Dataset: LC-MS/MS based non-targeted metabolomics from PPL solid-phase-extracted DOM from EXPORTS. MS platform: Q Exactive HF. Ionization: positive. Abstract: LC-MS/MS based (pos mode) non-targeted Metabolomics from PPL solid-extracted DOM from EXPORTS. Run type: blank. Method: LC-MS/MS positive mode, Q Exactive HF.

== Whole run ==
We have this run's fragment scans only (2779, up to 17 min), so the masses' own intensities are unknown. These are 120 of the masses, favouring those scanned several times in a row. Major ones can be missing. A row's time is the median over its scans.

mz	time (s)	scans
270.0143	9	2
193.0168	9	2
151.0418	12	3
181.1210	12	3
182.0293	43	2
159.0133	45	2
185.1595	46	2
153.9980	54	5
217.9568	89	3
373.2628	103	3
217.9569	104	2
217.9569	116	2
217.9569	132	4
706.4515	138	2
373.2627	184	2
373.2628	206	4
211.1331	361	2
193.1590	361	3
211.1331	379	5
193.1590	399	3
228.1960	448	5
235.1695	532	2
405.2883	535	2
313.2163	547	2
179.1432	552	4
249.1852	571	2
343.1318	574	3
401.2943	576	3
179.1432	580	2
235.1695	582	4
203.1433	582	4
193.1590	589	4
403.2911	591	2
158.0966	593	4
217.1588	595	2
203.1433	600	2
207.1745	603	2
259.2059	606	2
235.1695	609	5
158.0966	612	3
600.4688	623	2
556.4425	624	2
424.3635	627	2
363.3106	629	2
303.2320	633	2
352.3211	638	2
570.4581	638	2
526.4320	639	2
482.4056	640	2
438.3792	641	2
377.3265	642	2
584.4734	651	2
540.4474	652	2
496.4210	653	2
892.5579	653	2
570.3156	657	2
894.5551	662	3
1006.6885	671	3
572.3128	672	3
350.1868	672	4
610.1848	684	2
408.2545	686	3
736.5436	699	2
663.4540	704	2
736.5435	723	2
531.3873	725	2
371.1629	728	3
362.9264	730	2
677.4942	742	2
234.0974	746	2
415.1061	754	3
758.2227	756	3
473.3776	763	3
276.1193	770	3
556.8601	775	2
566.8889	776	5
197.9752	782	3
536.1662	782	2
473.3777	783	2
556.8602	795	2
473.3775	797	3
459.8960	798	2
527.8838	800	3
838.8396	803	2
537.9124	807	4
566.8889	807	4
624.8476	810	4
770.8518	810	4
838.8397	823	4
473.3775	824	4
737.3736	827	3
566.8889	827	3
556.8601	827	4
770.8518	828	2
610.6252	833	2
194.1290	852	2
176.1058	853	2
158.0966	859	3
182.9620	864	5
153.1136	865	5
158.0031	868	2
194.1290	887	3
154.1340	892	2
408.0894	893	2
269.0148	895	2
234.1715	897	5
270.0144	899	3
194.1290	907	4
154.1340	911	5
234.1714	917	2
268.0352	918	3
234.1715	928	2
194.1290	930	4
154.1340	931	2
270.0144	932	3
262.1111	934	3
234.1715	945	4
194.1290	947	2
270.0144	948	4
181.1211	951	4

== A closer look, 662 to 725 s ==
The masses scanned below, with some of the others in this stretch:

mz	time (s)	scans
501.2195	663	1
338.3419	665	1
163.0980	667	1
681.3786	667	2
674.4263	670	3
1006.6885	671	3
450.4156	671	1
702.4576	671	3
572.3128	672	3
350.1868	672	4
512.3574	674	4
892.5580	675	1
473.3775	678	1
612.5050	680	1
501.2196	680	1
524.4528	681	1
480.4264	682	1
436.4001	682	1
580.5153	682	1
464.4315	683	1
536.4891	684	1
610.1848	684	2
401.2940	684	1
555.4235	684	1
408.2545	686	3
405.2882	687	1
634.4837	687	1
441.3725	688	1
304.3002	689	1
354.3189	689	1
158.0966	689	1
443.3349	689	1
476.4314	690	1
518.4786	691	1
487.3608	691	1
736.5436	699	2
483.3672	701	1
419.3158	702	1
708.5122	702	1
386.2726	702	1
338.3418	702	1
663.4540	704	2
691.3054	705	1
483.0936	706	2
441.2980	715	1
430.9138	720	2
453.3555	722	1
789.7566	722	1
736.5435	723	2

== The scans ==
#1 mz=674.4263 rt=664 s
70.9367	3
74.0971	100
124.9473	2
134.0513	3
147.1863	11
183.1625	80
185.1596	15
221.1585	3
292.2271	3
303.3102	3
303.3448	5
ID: Low-mass fragments fit 74.0971 C4H12N+. Candidate ion formulas, none certain: C38H60NO9+ 0.40. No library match.

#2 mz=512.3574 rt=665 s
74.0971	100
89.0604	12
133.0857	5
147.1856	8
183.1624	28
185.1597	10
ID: Low-mass fragments fit 89.0604 C4H9O2+, 74.0971 C4H12N+. Candidate ion formulas, none certain: C28H50NO7+ 0.25. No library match.

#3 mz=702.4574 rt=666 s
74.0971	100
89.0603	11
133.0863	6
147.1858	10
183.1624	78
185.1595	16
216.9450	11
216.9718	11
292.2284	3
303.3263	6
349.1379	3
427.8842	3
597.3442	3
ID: Best ion formula, uncertain: C40H64NO9+. This ion alone may not settle the call.
Peaks: m/z 74.0971 C4H12N+

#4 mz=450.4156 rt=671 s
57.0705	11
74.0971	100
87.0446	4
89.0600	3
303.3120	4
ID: Low-mass fragments fit 74.0971 C4H12N+, 57.0705 C4H9+. No confident formula. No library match.

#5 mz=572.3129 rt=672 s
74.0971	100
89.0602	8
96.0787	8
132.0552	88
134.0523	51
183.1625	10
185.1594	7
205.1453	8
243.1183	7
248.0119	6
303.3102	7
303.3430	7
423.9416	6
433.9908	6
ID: Low-mass fragments fit 89.0602 C4H9O2+, 74.0971 C4H12N+. No confident formula. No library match.

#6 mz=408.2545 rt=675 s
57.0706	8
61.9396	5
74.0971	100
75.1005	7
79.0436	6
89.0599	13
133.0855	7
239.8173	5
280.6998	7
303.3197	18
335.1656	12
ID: Low-mass fragments fit 89.0599 C4H9O2+, 74.0971 C4H12N+. Candidate ion formulas, none certain: C26H34NO3+ 0.20. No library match.

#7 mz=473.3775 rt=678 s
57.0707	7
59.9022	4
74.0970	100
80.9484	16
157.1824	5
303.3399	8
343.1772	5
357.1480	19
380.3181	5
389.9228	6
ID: Low-mass fragments fit 74.0970 C4H12N+. Candidate ion formulas, none certain: C26H53N2O3S+ 0.14. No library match.

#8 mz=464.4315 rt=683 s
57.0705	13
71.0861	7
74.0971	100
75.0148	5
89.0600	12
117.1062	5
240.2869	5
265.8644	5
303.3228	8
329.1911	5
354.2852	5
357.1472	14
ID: Low-mass fragments fit 89.0600 C4H9O2+, 74.0971 C4H12N+, 71.0861 C5H11+, 57.0705 C4H9+. No confident formula. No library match.

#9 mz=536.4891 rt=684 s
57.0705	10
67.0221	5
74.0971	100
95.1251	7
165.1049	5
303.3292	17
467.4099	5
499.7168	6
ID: Low-mass fragments fit 74.0971 C4H12N+, 57.0705 C4H9+. No confident formula. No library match.

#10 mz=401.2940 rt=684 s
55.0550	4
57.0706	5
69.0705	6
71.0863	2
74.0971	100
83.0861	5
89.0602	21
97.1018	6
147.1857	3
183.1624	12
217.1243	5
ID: Low-mass fragments fit 97.1018 C7H13+, 89.0602 C4H9O2+, 74.0971 C4H12N+, 69.0705 C5H9+. No confident formula. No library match.

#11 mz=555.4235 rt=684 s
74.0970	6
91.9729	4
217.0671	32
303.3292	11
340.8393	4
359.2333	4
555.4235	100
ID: The ion is C30H60NaO7+. This ion alone may not settle the call.

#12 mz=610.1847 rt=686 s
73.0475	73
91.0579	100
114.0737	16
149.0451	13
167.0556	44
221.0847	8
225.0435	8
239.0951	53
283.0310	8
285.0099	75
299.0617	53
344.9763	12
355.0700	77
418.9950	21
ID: Reads as siloxane background ion.

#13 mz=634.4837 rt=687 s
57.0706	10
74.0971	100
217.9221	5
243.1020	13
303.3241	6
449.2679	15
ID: Low-mass fragments fit 74.0971 C4H12N+. Candidate ion formulas, none certain: C41H64NO4+ 0.30. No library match.

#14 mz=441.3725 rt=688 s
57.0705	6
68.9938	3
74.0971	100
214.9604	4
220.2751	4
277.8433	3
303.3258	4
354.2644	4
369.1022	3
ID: Low-mass fragments fit 74.0971 C4H12N+, 57.0705 C4H9+. No confident formula. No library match.

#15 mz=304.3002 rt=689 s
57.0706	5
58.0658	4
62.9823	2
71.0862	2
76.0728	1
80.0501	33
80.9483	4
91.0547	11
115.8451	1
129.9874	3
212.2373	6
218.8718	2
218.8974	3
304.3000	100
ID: [M]+ of C21H38N; probably Benzododecinium, CCCCCCCCCCCC[N+](C)(C)Cc1ccccc1 or a near isomer.
Peaks: m/z 304.3000 C21H38N+ precursor | m/z 212.2373 C14H30N+ | m/z 91.0547 C7H7+ | m/z 80.0501 C5H6N+ | m/z 71.0862 C5H11+ | m/z 58.0658 C3H8N+ | m/z 57.0706 C4H9+

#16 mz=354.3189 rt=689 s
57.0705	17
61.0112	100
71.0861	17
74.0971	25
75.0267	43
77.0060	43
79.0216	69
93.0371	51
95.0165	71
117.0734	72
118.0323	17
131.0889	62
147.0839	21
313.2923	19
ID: Low-mass fragments fit 74.0971 C4H12N+, 71.0861 C5H11+, 57.0705 C4H9+. No confident formula. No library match.

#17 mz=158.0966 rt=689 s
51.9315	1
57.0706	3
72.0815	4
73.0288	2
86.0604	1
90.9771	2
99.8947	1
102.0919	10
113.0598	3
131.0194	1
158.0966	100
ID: The ion is C11H12N+. May be an in-source fragment.

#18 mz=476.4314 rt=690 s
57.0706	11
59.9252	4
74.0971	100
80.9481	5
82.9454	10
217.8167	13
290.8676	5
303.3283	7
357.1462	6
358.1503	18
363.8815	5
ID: Low-mass fragments fit 74.0971 C4H12N+. Candidate ion formulas, none certain: C27H58NO5+ 0.26. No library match.

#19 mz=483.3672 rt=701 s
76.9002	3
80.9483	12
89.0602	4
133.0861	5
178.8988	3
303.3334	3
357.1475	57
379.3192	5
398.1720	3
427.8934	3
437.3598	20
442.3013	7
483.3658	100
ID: Best ion formula, uncertain: C26H52NaO6+.

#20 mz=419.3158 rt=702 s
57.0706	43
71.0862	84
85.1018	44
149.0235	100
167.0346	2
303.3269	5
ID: Ion C26H43O4+, likely [M+H]+ of C26H42O4; structure open.
Peaks: m/z 149.0235 C8H5O3+ | m/z 85.1018 C6H13+ | m/z 71.0862 C5H11+ | m/z 57.0706 C4H9+

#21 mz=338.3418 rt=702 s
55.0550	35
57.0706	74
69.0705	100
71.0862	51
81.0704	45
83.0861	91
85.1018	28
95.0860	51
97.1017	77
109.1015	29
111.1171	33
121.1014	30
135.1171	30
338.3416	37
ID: Ion C22H44NO+, likely [M+H]+ of C22H43NO; structure open.
Peaks: m/z 338.3416 C22H44NO+ precursor | m/z 135.1171 C10H15+ | m/z 121.1014 C9H13+ | m/z 111.1171 C8H15+ | m/z 109.1015 C8H13+ | m/z 97.1017 C7H13+ | m/z 95.0860 C7H11+ | m/z 85.1018 C6H13+ | m/z 83.0861 C6H11+ | m/z 81.0704 C6H9+ | m/z 71.0862 C5H11+ | m/z 69.0705 C5H9+ | m/z 57.0706 C4H9+ | m/z 55.0550 C4H7+

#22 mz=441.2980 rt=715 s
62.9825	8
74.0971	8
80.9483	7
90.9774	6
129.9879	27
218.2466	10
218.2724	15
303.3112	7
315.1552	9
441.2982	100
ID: Best ion formula, uncertain: C26H42NaO4+.

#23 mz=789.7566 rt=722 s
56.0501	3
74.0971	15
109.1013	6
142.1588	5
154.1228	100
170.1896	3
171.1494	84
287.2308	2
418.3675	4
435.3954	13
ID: Low-mass fragments fit 171.1494 C9H19N2O+, 154.1228 C9H16NO+, 109.1013 C8H13+, 74.0971 C4H12N+. No confident formula. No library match.

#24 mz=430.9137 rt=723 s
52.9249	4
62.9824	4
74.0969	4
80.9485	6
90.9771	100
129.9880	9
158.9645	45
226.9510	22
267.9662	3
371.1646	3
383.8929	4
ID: Reads as salt cluster ion.

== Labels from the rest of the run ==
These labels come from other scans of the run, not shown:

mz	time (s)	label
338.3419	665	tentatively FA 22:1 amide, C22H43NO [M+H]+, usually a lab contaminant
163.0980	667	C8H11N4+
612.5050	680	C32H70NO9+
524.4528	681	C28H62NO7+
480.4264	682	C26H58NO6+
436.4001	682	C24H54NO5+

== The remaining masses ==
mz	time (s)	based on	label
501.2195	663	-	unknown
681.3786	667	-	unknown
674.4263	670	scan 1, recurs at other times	unknown (perhaps background, or a peak's tail)
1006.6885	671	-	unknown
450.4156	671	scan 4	unknown
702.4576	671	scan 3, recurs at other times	tentatively C40H64NO9+ (perhaps background, or a peak's tail)
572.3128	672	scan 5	unknown
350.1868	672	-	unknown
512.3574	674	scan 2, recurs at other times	unknown (perhaps background, or a peak's tail)
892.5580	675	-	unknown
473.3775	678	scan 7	unknown
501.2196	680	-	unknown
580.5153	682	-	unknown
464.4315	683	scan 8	unknown
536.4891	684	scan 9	unknown
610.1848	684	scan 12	probably a siloxane background ion
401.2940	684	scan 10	unknown
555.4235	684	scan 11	probably C30H60NaO7+
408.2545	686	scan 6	unknown
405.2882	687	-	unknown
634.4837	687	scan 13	unknown
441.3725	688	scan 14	unknown
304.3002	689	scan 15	likely Benzododecinium or an isomer, C21H38N [M]+, usually a lab contaminant
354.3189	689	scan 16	unknown
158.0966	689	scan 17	probably C11H12N+
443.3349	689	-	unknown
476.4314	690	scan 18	unknown
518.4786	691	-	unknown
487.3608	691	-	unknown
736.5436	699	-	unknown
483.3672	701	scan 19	tentatively C26H52NaO6+
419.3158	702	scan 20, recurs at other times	probably C26H42O4 [M+H]+ (perhaps background, or a peak's tail)
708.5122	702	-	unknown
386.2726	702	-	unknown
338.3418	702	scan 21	probably C22H43NO [M+H]+
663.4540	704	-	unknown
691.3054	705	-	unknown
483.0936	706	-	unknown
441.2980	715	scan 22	tentatively C26H42NaO4+
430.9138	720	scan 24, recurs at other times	probably a salt cluster ion (perhaps background, or a peak's tail)
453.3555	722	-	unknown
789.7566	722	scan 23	unknown
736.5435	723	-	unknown